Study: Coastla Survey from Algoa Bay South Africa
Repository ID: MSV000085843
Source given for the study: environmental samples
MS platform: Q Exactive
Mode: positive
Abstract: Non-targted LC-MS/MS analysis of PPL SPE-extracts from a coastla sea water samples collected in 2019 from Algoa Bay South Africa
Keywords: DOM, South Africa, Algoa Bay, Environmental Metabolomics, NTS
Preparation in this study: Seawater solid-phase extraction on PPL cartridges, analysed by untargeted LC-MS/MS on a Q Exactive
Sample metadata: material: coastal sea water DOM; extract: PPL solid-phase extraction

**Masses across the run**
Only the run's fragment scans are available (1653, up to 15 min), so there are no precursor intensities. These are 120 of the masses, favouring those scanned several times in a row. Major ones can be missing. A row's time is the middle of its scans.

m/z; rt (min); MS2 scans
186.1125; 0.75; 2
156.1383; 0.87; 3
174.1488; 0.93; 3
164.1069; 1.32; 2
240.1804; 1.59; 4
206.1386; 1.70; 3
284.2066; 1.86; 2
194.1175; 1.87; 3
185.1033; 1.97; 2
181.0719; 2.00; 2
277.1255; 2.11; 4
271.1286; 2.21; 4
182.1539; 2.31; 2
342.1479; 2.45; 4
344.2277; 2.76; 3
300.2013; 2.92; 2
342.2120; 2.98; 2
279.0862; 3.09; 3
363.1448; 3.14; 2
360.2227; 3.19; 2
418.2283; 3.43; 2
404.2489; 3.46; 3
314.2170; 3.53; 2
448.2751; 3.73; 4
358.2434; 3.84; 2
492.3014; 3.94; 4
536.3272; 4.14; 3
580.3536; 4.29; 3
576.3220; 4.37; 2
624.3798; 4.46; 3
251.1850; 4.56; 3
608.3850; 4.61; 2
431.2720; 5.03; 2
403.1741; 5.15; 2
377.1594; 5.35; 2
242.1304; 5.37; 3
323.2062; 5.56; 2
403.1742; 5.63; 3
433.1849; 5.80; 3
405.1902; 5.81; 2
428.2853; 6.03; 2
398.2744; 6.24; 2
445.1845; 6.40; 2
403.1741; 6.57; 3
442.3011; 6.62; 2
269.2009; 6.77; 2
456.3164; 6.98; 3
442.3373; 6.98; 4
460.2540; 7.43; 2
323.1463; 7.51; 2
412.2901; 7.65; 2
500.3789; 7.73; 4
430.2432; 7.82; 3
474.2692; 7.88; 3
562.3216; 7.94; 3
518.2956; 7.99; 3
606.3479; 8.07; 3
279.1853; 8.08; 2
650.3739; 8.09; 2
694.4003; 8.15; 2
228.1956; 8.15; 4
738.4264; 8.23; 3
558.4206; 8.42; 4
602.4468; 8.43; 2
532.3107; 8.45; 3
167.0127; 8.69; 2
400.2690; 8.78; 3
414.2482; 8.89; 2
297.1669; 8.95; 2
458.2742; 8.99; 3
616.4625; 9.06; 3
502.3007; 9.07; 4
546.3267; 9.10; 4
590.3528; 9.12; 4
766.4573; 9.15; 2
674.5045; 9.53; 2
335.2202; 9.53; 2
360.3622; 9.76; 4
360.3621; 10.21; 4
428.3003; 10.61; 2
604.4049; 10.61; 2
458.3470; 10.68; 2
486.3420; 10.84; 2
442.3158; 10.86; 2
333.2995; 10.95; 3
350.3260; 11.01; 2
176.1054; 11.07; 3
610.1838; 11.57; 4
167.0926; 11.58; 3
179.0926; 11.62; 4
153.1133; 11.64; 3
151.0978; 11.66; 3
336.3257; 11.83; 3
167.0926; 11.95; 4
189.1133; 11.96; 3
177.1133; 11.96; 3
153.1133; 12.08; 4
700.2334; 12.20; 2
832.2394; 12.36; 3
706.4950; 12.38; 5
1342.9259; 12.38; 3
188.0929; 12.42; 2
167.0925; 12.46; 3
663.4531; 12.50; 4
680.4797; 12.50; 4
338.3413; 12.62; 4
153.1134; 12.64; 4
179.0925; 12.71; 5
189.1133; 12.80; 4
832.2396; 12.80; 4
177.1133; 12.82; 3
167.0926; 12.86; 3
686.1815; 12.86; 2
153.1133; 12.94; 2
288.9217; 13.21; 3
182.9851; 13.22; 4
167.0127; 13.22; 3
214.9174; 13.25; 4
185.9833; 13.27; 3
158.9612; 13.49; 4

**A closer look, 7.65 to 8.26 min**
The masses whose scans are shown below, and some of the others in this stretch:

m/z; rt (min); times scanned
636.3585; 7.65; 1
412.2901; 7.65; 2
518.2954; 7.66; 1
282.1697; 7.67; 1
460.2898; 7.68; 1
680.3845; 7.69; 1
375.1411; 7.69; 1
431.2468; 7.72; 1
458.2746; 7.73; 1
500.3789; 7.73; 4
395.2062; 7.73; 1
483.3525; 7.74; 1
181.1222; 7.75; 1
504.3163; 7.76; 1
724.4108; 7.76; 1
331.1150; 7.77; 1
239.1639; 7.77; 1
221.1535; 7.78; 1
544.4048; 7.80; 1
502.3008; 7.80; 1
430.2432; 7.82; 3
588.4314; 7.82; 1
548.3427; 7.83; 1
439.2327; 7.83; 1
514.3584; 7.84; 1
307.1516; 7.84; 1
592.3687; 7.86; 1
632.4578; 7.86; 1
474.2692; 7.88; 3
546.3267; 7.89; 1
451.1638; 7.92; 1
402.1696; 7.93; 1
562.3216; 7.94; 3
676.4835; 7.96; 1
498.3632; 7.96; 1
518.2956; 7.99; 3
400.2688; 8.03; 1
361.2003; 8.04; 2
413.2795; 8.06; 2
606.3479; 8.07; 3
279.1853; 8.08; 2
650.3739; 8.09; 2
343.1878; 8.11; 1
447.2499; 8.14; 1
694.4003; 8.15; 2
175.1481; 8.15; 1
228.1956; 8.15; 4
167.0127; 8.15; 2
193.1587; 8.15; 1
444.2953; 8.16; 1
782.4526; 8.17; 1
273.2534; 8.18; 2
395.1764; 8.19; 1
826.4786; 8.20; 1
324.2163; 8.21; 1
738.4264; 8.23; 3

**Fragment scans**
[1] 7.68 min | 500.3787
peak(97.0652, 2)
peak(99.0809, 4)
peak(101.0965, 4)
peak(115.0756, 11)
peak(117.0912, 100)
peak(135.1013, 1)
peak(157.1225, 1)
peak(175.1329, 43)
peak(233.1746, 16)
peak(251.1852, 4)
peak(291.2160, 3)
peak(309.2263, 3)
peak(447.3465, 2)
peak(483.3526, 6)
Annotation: [M+NH4]+ of C24H50O9, probably PPG (8), CC(O)COC(C)COC(C)COC(C)COC(C)COC(C)COC(C)COC(C)CO. Confidence 0.77. Class: Organooxygen compounds.
Assigned peaks:
- 483.3526: C24H51O9+ (loss of NH3)
- 233.1746: C12H25O4+
- 175.1329: C9H19O3+
- 117.0912: C6H13O2+
- 115.0756: C6H11O2+
Candidates for C24H50O9 [M+NH4]+, with the chance of each:
- PPG (8), CC(O)COC(C)COC(C)COC(C)COC(C)COC(C)COC(C)COC(C)CO, p=0.77
- OCCCOCCCOCCCOCCCOCCCOCCCOCCCOCCCO, p=0.05
- CC(O)COC(C)COC(C)COC(C)COCC(C)OCC(C)OCC(C)OCC(C)O, p=0.04
- something else, p=0.14

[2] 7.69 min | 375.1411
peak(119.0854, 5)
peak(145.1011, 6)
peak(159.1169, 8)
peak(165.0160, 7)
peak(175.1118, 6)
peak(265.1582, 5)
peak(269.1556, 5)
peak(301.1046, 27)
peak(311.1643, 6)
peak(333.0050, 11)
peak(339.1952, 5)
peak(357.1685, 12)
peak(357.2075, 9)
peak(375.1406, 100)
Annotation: Likely formula C18H24O7 ([M+Na]+, ion C18H24NaO7+). Confidence 0.78.
Assigned peaks:
- 375.1406: C18H24NaO7+ (precursor)
- 301.1046: C15H18NaO5+ (loss of C3H6O2)
- 175.1118: C12H15O+
- 165.0160: C6H6NaO4+
- 159.1169: C12H15+
- 145.1011: C11H13+
- 119.0854: C9H11+

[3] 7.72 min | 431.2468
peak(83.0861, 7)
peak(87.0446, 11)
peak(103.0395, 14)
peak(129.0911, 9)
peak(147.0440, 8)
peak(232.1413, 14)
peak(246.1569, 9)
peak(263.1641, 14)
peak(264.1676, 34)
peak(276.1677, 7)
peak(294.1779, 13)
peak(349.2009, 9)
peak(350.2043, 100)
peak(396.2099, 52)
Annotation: Best ion formula, uncertain: C21H36NO8+. What was isolated is the M+1 isotope of that ion.

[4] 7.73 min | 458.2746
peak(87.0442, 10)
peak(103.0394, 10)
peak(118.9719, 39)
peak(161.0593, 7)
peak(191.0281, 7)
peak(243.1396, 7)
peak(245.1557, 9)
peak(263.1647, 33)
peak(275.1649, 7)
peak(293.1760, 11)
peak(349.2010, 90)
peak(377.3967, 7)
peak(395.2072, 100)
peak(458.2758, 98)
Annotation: Small ions: 103.0394 C4H7O3+, 87.0442 C4H7O2+.

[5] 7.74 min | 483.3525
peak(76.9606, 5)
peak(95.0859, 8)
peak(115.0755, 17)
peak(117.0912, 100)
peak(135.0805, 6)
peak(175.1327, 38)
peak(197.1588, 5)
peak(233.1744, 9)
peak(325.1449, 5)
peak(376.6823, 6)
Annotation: Appears at about the same time as scan 1, and the two masses fit one molecule, C24H50O9, as [M+NH4]+ there and [M+H]+ here. [M+H]+ of C24H50O9; best candidate, uncertain: PPG (8), CC(O)COC(C)COC(C)COC(C)COC(C)COC(C)COC(C)COC(C)CO. Confidence 0.61. Class: Organooxygen compounds.
Assigned peaks:
- 233.1744: C12H25O4+
- 175.1327: C9H19O3+
- 135.0805: C9H11O+
- 117.0912: C6H13O2+
- 115.0755: C6H11O2+
- 95.0859: C7H11+
Candidates for C24H50O9 [M+H]+, with the chance of each:
- PPG (8), CC(O)COC(C)COC(C)COC(C)COC(C)COC(C)COC(C)COC(C)CO, p=0.61
- CC(O)COC(C)COC(C)COC(C)COCC(C)OCC(C)OCC(C)OCC(C)O, p=0.06
- OCCCOCCCOCCCOCCCOCCCOCCCOCCCOCCCO, p=0.06
- something else, p=0.27

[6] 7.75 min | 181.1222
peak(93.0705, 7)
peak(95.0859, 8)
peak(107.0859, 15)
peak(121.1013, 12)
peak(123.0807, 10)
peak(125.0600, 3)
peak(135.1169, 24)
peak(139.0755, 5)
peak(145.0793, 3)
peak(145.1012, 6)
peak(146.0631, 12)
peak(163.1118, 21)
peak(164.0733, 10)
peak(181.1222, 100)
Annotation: [M+H]+ of C11H16O2, probably Dihydroactinidiolide, CC1(C)CCCC2(C)OC(=O)C=C12. Confidence 0.81.
Assigned peaks:
- 181.1222: C11H17O2+ (precursor)
- 163.1118: C11H15O+ (loss of H2O)
- 145.1012: C11H13+ (loss of 2 H2O)
- 139.0755: C8H11O2+ (loss of C3H6)
- 135.1169: C10H15+ (loss of CH2O2)
- 125.0600: C7H9O2+ (loss of C4H8)
- 123.0807: C8H11O+ (loss of C3H6O)
- 121.1013: C9H13+ (loss of C2H4O2)
- 107.0859: C8H11+ (loss of C3H6O2)
- 95.0859: C7H11+ (loss of C4H6O2)
- 93.0705: C7H9+ (loss of C4H8O2)
Candidates for C11H16O2 [M+H]+, with the chance of each:
- Dihydroactinidiolide, CC1(C)CCCC2(C)OC(=O)C=C12, p=0.81
- something else, p=0.19

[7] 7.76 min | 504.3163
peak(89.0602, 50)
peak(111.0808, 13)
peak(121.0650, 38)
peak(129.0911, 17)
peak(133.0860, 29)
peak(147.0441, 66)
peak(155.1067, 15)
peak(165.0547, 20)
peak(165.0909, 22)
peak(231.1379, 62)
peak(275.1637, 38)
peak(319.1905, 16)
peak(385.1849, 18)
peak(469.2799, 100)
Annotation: Likely formula C25H42O9 ([M+NH4]+, ion C25H46NO9+). Confidence 0.79.
Assigned peaks:
- 469.2799: C25H41O8+ (loss of H2O + NH3)
- 231.1379: C15H19O2+
- 165.0909: C10H13O2+
- 165.0547: C9H9O3+
- 155.1067: C9H15O2+
- 147.0441: C9H7O2+
- 133.0860: C6H13O3+
- 129.0911: C7H13O2+
- 121.0650: C8H9O+
- 111.0808: C7H11O+
- 89.0602: C4H9O2+

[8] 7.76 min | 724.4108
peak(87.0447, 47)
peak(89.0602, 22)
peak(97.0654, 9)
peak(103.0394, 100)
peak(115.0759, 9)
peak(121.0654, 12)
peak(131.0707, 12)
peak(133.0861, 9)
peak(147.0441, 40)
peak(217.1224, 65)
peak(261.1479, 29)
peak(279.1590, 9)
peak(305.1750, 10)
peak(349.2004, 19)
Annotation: Tentative formulas, best first: C47H54N3O4+ 0.13. Small ions: 133.0861 C6H13O3+, 131.0707 C6H11O3+, 121.0654 C8H9O+, 115.0759 C6H11O2+, 103.0394 C4H7O3+, 97.0654 C6H9O+, 89.0602 C4H9O2+, 87.0447 C4H7O2+. Often a marker: 89.0602 (polyethylene glycol unit); isomers are possible.

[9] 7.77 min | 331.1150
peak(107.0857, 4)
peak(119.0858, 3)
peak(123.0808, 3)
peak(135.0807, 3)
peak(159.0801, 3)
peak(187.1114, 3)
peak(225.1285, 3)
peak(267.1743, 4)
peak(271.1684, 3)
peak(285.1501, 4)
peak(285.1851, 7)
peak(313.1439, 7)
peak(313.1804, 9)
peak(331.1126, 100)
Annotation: Small ions: 135.0807 C9H11O+, 123.0808 C8H11O+, 119.0858 C9H11+, 107.0857 C8H11+.

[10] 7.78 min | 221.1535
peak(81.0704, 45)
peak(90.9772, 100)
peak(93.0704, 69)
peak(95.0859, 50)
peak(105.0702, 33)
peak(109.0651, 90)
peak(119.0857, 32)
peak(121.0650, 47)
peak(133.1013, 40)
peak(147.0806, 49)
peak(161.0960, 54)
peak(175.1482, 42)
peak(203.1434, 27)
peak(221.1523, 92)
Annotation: Mass differences fit H2O to 203.1434, CH2O2 to 175.1482. Small ions: 161.0960 C11H13O+, 133.1013 C10H13+, 121.0650 C8H9O+, 119.0857 C9H11+, 109.0651 C7H9O+, 105.0702 C8H9+, 95.0859 C7H11+, 93.0704 C7H9+, 81.0704 C6H9+.

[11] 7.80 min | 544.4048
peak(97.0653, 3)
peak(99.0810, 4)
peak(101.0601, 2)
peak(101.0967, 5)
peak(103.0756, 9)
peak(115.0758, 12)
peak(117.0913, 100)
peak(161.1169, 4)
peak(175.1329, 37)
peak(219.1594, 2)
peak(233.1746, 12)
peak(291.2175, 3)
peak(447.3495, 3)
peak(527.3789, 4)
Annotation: Likely formula C26H54O10 ([M+NH4]+, ion C26H58NO10+). Confidence 0.98.
Assigned peaks:
- 527.3789: C26H55O10+ (loss of NH3)
- 233.1746: C12H25O4+
- 175.1329: C9H19O3+
- 161.1169: C8H17O3+
- 117.0913: C6H13O2+
- 115.0758: C6H11O2+
- 103.0756: C5H11O2+
- 101.0967: C6H13O+
Candidates for C26H54O10 [M+NH4]+, with the chance of each:
- CC(O)COC(C)COC(C)COC(C)COC(C)COC(C)COC(C)COC(C)COCCO (in silico), p=0.10
- CC(CO)OCC(C)OCC(C)OCC(C)OCC(C)OCC(C)OCC(C)OCC(C)OCCO (in silico), p=0.05
- something else, p=0.85

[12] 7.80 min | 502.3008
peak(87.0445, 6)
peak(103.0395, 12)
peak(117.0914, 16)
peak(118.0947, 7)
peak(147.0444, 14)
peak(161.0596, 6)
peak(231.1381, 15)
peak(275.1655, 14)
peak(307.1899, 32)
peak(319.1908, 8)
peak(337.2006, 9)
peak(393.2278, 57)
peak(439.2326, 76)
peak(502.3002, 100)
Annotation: Best ion formula, uncertain: C25H44NO9+. This ion alone may not settle the call. Confidence 0.64.
Assigned peaks:
- 502.3002: C25H44NO9+ (precursor)
- 439.2326: C23H35O8+
- 393.2278: C22H33O6+
- 275.1655: C17H23O3+
- 231.1381: C15H19O2+
- 161.0596: C10H9O2+
- 147.0444: C9H7O2+
- 117.0914: C6H13O2+
- 103.0395: C4H7O3+
- 87.0445: C4H7O2+

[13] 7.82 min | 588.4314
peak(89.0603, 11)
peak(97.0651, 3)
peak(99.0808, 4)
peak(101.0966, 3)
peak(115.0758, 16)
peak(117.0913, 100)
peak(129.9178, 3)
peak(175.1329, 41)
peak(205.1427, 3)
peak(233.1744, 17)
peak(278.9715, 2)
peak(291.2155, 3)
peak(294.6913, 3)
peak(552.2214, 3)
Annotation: Likely formula C28H58O11 ([M+NH4]+, ion C28H62NO11+). A better scan would help confirm this. Confidence 0.85.
Assigned peaks:
- 233.1744: C12H25O4+
- 175.1329: C9H19O3+
- 117.0913: C6H13O2+
- 115.0758: C6H11O2+
- 89.0603: C4H9O2+

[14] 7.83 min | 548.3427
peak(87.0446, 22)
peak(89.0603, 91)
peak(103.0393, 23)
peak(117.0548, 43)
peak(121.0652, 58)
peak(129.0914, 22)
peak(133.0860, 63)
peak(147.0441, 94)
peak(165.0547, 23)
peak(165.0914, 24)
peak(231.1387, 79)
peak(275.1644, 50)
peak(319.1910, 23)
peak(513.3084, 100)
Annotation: Likely formula C27H46O10 ([M+NH4]+, ion C27H50NO10+). Confidence 0.81.
Assigned peaks:
- 513.3084: C27H45O9+ (loss of H2O + NH3)
- 275.1644: C17H23O3+
- 231.1387: C15H19O2+
- 165.0914: C10H13O2+
- 165.0547: C9H9O3+
- 147.0441: C9H7O2+
- 133.0860: C6H13O3+
- 129.0914: C7H13O2+
- 121.0652: C8H9O+
- 117.0548: C5H9O3+
- 103.0393: C4H7O3+
- 89.0603: C4H9O2+
- 87.0446: C4H7O2+

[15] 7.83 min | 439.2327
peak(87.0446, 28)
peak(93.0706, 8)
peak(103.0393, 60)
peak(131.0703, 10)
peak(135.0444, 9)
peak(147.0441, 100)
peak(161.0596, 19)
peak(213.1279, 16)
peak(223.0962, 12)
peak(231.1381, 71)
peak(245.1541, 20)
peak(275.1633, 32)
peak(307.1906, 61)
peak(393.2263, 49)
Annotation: The ion is C23H35O8+. Confidence 0.95.
Assigned peaks:
- 307.1906: C18H27O4+
- 245.1541: C16H21O2+
- 231.1381: C15H19O2+
- 223.0962: C12H15O4+
- 213.1279: C15H17O+
- 161.0596: C10H9O2+
- 147.0441: C9H7O2+
- 135.0444: C8H7O2+
- 131.0703: C6H11O3+
- 103.0393: C4H7O3+
- 93.0706: C7H9+
- 87.0446: C4H7O2+

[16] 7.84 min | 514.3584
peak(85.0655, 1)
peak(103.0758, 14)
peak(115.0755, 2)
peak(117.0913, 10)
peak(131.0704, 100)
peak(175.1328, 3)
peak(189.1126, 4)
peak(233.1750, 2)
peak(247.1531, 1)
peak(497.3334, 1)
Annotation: Likely formula C24H48O10 ([M+NH4]+, ion C24H52NO10+). Confidence 0.98. Class: Organooxygen compounds.
Assigned peaks:
- 131.0704: C6H11O3+
- 117.0913: C6H13O2+
- 103.0758: C5H11O2+
Candidates for C24H48O10 [M+NH4]+, with the chance of each:
- CC(O)COC(C)COC(C)COC(C)COC(C)COC(C)COC(C)COC(C)C(=O)O (in silico), p=0.13
- CC(O)COC(C)COC(C)COC(C)COC(C)COC(C)COC(C)COCCC(=O)O, p=0.10
- CC(O)COC(C)COC(C)COC(C)C(=O)OC(C)COC(C)COC(C)COC(C)CO, p=0.04
- something else, p=0.73

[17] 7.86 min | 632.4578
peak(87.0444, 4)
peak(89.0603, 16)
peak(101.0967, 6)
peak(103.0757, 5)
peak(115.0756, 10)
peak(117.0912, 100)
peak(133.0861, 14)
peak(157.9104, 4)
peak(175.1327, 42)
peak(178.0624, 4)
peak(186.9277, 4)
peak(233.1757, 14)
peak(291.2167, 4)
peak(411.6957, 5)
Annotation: Likely formula C30H62O12 ([M+NH4]+, ion C30H66NO12+). Confidence 0.97.
Assigned peaks:
- 291.2167: C15H31O5+
- 233.1757: C12H25O4+
- 175.1327: C9H19O3+
- 133.0861: C6H13O3+
- 117.0912: C6H13O2+
- 115.0756: C6H11O2+
- 103.0757: C5H11O2+
- 101.0967: C6H13O+
- 89.0603: C4H9O2+
- 87.0444: C4H7O2+
Candidates for C30H62O12 [M+NH4]+, with the chance of each:
- CC(CO)OCC(C)OCC(C)OCC(C)OCC(C)OCC(C)OCC(C)OCC(C)OCCOCCOCCO (in silico), p=0.09
- COCCOCC(O)COC(C)COC(C)COC(C)COC(C)COC(C)COC(C)COC(C)COC(C)CO, p=0.03
- something else, p=0.88

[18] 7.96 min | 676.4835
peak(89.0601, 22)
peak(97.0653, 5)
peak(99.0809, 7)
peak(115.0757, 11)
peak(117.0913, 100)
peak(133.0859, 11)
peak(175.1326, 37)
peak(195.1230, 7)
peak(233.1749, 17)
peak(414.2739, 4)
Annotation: Likely formula C32H66O13 ([M+NH4]+, ion C32H70NO13+). Confidence 0.98.
Assigned peaks:
- 233.1749: C12H25O4+
- 195.1230: C8H19O5+
- 175.1326: C9H19O3+
- 133.0859: C6H13O3+
- 117.0913: C6H13O2+
- 115.0757: C6H11O2+
- 99.0809: C6H11O+
- 97.0653: C6H9O+
- 89.0601: C4H9O2+
Candidates for C32H66O13 [M+NH4]+, with the chance of each:
- CC(CO)OCC(C)OCC(C)OCC(C)OCC(C)OCC(C)OCC(C)OCC(C)OCCOCCOCCOCCO (in silico), p=0.10
- something else, p=0.90

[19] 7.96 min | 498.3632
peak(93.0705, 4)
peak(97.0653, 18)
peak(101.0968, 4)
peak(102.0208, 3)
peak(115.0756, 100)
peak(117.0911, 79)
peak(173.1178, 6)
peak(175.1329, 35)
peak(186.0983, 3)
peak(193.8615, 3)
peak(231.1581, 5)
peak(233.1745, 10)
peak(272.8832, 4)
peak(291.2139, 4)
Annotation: Likely formula C24H48O9 ([M+NH4]+, ion C24H52NO9+). Confidence 0.92.
Assigned peaks:
- 233.1745: C12H25O4+
- 175.1329: C9H19O3+
- 173.1178: C9H17O3+
- 117.0911: C6H13O2+
- 115.0756: C6H11O2+
- 97.0653: C6H9O+

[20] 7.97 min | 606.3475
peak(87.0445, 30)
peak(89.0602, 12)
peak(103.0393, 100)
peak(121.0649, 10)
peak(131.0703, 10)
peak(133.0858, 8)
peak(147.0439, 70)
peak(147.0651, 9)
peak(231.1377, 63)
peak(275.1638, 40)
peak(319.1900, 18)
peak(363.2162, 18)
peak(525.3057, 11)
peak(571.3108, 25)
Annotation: Likely formula C29H48O12 ([M+NH4]+, ion C29H52NO12+). Confidence 0.95.
Assigned peaks:
- 571.3108: C29H47O11+ (loss of H2O + NH3)
- 525.3057: C28H45O9+
- 275.1638: C17H23O3+
- 231.1377: C15H19O2+
- 147.0651: C6H11O4+
- 147.0439: C9H7O2+
- 133.0858: C6H13O3+
- 131.0703: C6H11O3+
- 121.0649: C8H9O+
- 103.0393: C4H7O3+
- 89.0602: C4H9O2+
- 87.0445: C4H7O2+

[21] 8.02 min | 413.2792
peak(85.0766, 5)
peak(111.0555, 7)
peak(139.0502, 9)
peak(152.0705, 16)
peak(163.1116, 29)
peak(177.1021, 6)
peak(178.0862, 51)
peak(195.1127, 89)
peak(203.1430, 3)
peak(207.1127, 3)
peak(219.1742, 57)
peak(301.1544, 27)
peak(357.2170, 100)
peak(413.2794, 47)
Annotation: Likely formula C25H36N2O3 ([M+H]+, ion C25H37N2O3+). Confidence 0.96.
Assigned peaks:
- 413.2794: C25H37N2O3+ (precursor)
- 357.2170: C21H29N2O3+ (loss of C4H8)
- 301.1544: C17H21N2O3+
- 219.1742: C15H23O+
- 195.1127: C10H15N2O2+
- 178.0862: C10H12NO2+
- 177.1021: C10H13N2O+
- 163.1116: C11H15O+
- 152.0705: C8H10NO2+
- 139.0502: C6H7N2O2+
- 111.0555: C5H7N2O+
- 85.0766: C4H9N2+

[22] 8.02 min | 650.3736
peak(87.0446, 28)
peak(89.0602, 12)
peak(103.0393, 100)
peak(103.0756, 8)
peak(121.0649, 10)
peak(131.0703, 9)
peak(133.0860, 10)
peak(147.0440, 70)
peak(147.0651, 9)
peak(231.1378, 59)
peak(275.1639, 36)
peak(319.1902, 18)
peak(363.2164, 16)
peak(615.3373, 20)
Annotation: Likely formula C31H52O13 ([M+NH4]+, ion C31H56NO13+). Confidence 0.99.
Assigned peaks:
- 615.3373: C31H51O12+ (loss of H2O + NH3)
- 319.1902: C19H27O4+
- 275.1639: C17H23O3+
- 231.1378: C15H19O2+
- 147.0651: C6H11O4+
- 147.0440: C9H7O2+
- 133.0860: C6H13O3+
- 131.0703: C6H11O3+
- 121.0649: C8H9O+
- 103.0756: C5H11O2+
- 103.0393: C4H7O3+
- 89.0602: C4H9O2+
- 87.0446: C4H7O2+

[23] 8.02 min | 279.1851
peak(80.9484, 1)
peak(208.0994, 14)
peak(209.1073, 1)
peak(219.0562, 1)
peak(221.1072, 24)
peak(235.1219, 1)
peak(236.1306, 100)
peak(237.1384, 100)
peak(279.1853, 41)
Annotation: Likely formula C19H22N2 ([M+H]+, ion C19H23N2+). Confidence 0.91.
Assigned peaks:
- 279.1853: C19H23N2+ (precursor)
- 237.1384: C16H17N2+ (loss of C3H6)
- 236.1306: C16H16N2+•
- 221.1072: C15H13N2+ (loss of C4H10)
- 208.0994: C14H12N2+•
Candidates for C19H22N2 [M+H]+, with the chance of each:
- CCN(c1ccc(-c2cc3ccccc3[nH]2)cc1)C(C)C (in silico), p=0.10
- something else, p=0.90

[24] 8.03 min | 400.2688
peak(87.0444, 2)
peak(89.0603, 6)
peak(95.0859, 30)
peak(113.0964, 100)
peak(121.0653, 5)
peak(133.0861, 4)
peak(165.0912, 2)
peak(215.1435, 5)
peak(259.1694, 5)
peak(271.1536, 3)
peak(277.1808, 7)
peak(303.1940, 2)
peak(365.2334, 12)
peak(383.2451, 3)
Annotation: Likely formula C21H34O6 ([M+NH4]+, ion C21H38NO6+). Confidence 0.99.
Assigned peaks:
- 365.2334: C21H33O5+ (loss of H2O + NH3)
- 215.1435: C15H19O+
- 121.0653: C8H9O+
- 113.0964: C7H13O+
- 95.0859: C7H11+

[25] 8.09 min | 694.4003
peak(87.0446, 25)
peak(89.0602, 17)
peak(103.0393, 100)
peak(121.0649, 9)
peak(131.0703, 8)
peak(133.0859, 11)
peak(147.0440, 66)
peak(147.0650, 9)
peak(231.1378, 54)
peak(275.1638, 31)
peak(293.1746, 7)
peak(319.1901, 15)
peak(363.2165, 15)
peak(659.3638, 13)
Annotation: Likely formula C33H56O14 ([M+NH4]+, ion C33H60NO14+). Confidence 0.96.
Assigned peaks:
- 659.3638: C33H55O13+ (loss of H2O + NH3)
- 363.2165: C21H31O5+
- 319.1901: C19H27O4+
- 293.1746: C17H25O4+
- 275.1638: C17H23O3+
- 231.1378: C15H19O2+
- 147.0650: C6H11O4+
- 147.0440: C9H7O2+
- 133.0859: C6H13O3+
- 131.0703: C6H11O3+
- 121.0649: C8H9O+
- 103.0393: C4H7O3+
- 89.0602: C4H9O2+
- 87.0446: C4H7O2+

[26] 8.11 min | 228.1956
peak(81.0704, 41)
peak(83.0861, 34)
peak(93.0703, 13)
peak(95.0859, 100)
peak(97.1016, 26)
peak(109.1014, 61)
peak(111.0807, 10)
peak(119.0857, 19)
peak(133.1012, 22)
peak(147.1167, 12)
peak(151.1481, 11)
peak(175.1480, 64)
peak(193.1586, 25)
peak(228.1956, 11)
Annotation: The ion is C13H26NO2+. Confidence 1.00. Class: Fatty Acyls.
Assigned peaks:
- 228.1956: C13H26NO2+ (precursor)
- 193.1586: C13H21O+ (loss of H2O + NH3)
- 175.1480: C13H19+ (loss of 2 H2O + NH3)
- 151.1481: C11H19+ (loss of C2H7NO2)
- 147.1167: C11H15+
- 133.1012: C10H13+
- 119.0857: C9H11+
- 111.0807: C7H11O+
- 109.1014: C8H13+
- 97.1016: C7H13+
- 95.0859: C7H11+
- 93.0703: C7H9+
- 83.0861: C6H11+
- 81.0704: C6H9+

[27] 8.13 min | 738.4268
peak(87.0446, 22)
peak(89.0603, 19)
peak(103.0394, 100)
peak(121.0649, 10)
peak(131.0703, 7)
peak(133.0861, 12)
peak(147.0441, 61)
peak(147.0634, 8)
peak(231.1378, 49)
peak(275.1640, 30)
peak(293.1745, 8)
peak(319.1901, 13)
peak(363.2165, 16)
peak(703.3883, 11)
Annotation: Likely formula C35H60O15 ([M+NH4]+, ion C35H64NO15+). Confidence 0.93.
Assigned peaks:
- 363.2165: C21H31O5+
- 319.1901: C19H27O4+
- 293.1745: C17H25O4+
- 275.1640: C17H23O3+
- 231.1378: C15H19O2+
- 147.0441: C9H7O2+
- 133.0861: C6H13O3+
- 131.0703: C6H11O3+
- 121.0649: C8H9O+
- 103.0394: C4H7O3+
- 89.0603: C4H9O2+
- 87.0446: C4H7O2+

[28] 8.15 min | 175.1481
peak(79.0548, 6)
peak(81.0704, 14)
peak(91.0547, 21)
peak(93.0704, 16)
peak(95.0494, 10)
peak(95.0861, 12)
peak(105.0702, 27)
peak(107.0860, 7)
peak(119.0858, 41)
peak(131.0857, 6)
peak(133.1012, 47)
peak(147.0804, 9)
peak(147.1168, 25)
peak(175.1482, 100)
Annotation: The ion is C13H19+. Possibly formed in the source. Confidence 1.00.
Assigned peaks:
- 175.1482: C13H19+ (precursor)
- 147.1168: C11H15+ (loss of C2H4)
- 133.1012: C10H13+ (loss of C3H6)
- 131.0857: C10H11+ (loss of C3H8)
- 119.0858: C9H11+ (loss of C4H8)
- 107.0860: C8H11+ (loss of C5H8)
- 105.0702: C8H9+ (loss of C5H10)
- 95.0861: C7H11+ (loss of C6H8)
- 93.0704: C7H9+ (loss of C6H10)
- 91.0547: C7H7+ (loss of C6H12)
- 81.0704: C6H9+ (loss of C7H10)
- 79.0548: C6H7+ (loss of C7H12)

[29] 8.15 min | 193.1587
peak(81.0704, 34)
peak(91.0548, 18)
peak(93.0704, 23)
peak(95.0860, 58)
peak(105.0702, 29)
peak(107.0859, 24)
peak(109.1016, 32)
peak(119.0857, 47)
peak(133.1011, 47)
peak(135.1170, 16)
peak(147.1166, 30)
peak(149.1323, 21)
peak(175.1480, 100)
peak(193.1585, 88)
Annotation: The ion is C13H21O+. Possibly formed in the source. Confidence 1.00.
Assigned peaks:
- 193.1585: C13H21O+ (precursor)
- 175.1480: C13H19+ (loss of H2O)
- 149.1323: C11H17+ (loss of C2H4O)
- 147.1166: C11H15+ (loss of C2H6O)
- 135.1170: C10H15+ (loss of C3H6O)
- 133.1011: C10H13+ (loss of C3H8O)
- 119.0857: C9H11+ (loss of C4H10O)
- 109.1016: C8H13+ (loss of C5H8O)
- 107.0859: C8H11+ (loss of C5H10O)
- 105.0702: C8H9+ (loss of C5H12O)
- 95.0860: C7H11+ (loss of C6H10O)
- 93.0704: C7H9+
- 91.0548: C7H7+
- 81.0704: C6H9+

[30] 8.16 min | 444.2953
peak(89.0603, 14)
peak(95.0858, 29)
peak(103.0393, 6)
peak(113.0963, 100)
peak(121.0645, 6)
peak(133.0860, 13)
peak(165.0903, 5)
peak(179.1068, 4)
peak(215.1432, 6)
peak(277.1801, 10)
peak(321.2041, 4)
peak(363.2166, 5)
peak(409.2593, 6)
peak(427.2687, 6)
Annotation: Likely formula C23H38O7 ([M+NH4]+, ion C23H42NO7+). Confidence 0.96.
Assigned peaks:
- 427.2687: C23H39O7+ (loss of NH3)
- 409.2593: C23H37O6+ (loss of H2O + NH3)
- 363.2166: C21H31O5+
- 215.1432: C15H19O+
- 179.1068: C11H15O2+
- 133.0860: C6H13O3+
- 121.0645: C8H9O+
- 113.0963: C7H13O+
- 103.0393: C4H7O3+
- 95.0858: C7H11+
- 89.0603: C4H9O2+

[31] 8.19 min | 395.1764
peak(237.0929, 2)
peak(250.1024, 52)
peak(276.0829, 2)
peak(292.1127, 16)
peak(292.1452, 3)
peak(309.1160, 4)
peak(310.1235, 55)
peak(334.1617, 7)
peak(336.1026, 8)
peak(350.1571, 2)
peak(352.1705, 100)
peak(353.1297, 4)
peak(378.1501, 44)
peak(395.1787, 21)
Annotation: Likely formula C23H23FN2O3 ([M+H]+, ion C23H24FN2O3+). Confidence 0.98. Class: Pyrroles.
Assigned peaks:
- 395.1787: C23H24FN2O3+ (precursor)
- 378.1501: C23H21FNO3+ (loss of NH3)
- 352.1705: C22H23FNO2+ (loss of HNCO)
- 334.1617: C22H21FNO+ (loss of CH3NO2)
- 292.1127: C22H14N+
- 250.1024: C17H13FN+

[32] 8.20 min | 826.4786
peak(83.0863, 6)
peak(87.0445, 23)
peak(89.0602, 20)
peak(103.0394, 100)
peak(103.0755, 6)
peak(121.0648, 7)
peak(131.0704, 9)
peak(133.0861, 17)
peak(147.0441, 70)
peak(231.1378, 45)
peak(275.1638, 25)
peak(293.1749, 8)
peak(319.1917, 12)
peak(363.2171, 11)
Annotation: Small ions: 133.0861 C6H13O3+, 131.0704 C6H11O3+, 121.0648 C8H9O+, 103.0755 C5H11O2+, 103.0394 C4H7O3+, 89.0602 C4H9O2+, 87.0445 C4H7O2+. Often a marker: 133.0861 (polyethylene glycol unit), 89.0602 (polyethylene glycol unit); isomers are possible.

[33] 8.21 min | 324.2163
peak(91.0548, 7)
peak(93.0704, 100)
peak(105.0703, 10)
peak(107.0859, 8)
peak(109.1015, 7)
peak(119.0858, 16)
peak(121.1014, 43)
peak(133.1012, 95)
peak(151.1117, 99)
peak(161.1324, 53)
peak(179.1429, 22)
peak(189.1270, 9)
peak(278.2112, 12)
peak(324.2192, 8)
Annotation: The ion is C18H30NO4+. Confidence 0.99.
Assigned peaks:
- 324.2192: C18H30NO4+ (precursor)
- 278.2112: C17H28NO2+ (loss of CH2O2)
- 189.1270: C13H17O+
- 179.1429: C12H19O+
- 161.1324: C12H17+
- 151.1117: C10H15O+
- 133.1012: C10H13+
- 121.1014: C9H13+
- 119.0858: C9H11+
- 109.1015: C8H13+
- 107.0859: C8H11+
- 105.0703: C8H9+
- 93.0704: C7H9+
- 91.0548: C7H7+

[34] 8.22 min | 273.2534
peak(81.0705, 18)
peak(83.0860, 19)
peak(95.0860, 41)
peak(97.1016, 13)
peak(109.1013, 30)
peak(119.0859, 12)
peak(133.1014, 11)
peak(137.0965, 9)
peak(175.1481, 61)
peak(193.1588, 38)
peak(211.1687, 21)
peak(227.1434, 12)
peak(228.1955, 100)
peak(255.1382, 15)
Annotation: Mass differences fit C2H7N to 228.1955. Small ions: 109.1013 C8H13+, 97.1016 C7H13+, 83.0860 C6H11+.

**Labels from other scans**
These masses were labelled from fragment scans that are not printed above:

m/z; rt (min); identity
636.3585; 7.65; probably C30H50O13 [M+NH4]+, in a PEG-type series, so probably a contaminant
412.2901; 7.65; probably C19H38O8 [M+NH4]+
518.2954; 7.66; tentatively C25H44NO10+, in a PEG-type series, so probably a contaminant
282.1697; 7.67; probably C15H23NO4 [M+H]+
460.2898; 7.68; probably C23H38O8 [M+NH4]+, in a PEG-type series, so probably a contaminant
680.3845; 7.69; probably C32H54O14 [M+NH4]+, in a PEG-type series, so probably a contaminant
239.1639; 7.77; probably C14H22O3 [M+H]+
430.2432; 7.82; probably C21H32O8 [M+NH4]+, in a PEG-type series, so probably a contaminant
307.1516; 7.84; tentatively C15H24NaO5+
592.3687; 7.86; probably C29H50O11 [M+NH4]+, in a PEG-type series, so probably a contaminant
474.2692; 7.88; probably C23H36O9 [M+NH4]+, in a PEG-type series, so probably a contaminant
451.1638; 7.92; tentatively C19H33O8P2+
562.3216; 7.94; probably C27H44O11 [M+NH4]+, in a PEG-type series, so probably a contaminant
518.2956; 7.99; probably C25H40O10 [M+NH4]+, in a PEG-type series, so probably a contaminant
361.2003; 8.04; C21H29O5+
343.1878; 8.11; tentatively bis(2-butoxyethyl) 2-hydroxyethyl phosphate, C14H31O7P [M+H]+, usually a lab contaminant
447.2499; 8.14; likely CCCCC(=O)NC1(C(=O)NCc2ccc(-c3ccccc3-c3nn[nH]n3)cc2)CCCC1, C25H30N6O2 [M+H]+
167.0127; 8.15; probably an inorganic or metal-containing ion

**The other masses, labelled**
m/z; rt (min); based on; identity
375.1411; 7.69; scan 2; probably C18H24O7 [M+Na]+
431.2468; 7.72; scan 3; perhaps an isotope peak of C21H36NO8+
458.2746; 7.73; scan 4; unassigned
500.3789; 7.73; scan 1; likely PPG (8), C24H50O9 [M+NH4]+, usually a lab contaminant
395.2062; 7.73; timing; probably [M+H-H2O]+ of the molecule that gives 430.2432 (C21H32O8), in a PEG-type series, so probably a contaminant
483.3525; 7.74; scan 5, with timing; probably [M+H]+ of the molecule that gives 500.3789 (likely PPG (8)), usually a lab contaminant
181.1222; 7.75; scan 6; likely Dihydroactinidiolide, C11H16O2 [M+H]+
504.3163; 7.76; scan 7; probably C25H42O9 [M+NH4]+, in a PEG-type series, so probably a contaminant
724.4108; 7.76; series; likely a PEG-type polymer or detergent, one of a series with steps of C2H4O
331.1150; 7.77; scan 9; unassigned
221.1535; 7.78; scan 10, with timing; probably [M+H-H2O]+ of the molecule that gives 239.1639 (C14H22O3)
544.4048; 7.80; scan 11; probably C26H54O10 [M+NH4]+, in a PEG-type series, so probably a contaminant
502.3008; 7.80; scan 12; tentatively C25H44NO9+
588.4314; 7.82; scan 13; probably C28H58O11 [M+NH4]+, in a PEG-type series, so probably a contaminant
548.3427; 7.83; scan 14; probably C27H46O10 [M+NH4]+, in a PEG-type series, so probably a contaminant
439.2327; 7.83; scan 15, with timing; probably [M+H-H2O]+ of the molecule that gives 474.2692 (C23H36O9), in a PEG-type series, so probably a contaminant
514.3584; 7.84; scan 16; probably C24H48O10 [M+NH4]+
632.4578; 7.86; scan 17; probably C30H62O12 [M+NH4]+, in a PEG-type series, so probably a contaminant
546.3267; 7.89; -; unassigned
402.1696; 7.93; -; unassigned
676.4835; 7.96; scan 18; probably C32H66O13 [M+NH4]+, in a PEG-type series, so probably a contaminant
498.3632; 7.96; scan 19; probably C24H48O9 [M+NH4]+
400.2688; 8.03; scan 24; probably C21H34O6 [M+NH4]+
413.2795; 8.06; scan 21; probably C25H36N2O3 [M+H]+
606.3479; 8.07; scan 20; probably C29H48O12 [M+NH4]+, in a PEG-type series, so probably a contaminant
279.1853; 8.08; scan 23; probably C19H22N2 [M+H]+
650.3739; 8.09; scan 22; probably C31H52O13 [M+NH4]+, in a PEG-type series, so probably a contaminant
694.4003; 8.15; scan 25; probably C33H56O14 [M+NH4]+, in a PEG-type series, so probably a contaminant
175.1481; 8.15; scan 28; C13H19+
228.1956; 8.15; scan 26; C13H26NO2+
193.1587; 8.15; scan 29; C13H21O+
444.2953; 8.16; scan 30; probably C23H38O7 [M+NH4]+
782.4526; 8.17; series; likely a PEG-type polymer or detergent, one of a series with steps of C2H4O
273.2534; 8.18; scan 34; unassigned
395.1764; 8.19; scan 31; probably C23H23FN2O3 [M+H]+
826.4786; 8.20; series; likely a PEG-type polymer or detergent, one of a series with steps of C2H4O
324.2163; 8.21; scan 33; C18H30NO4+
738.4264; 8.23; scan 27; probably C35H60O15 [M+NH4]+, in a PEG-type series, so probably a contaminant

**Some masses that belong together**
- At 7.73 min, 2 masses probably come from one molecule, likely PPG (8) (C24H50O9), usually a lab contaminant: 500.3789 [M+NH4]+ and 483.3525 [M+H]+.
- At 7.77 min, 2 masses probably come from one molecule, C14H22O3: 239.1639 [M+H]+ and 221.1535 [M+H-H2O]+.
- At 7.82 min, 2 masses probably come from one molecule, C21H32O8, in a PEG-type series, so probably a contaminant: 430.2432 [M+NH4]+ and 395.2062 [M+H-H2O]+.
- At 7.88 min, 2 masses probably come from one molecule, C23H36O9, in a PEG-type series, so probably a contaminant: 474.2692 [M+NH4]+ and 439.2327 [M+H-H2O]+.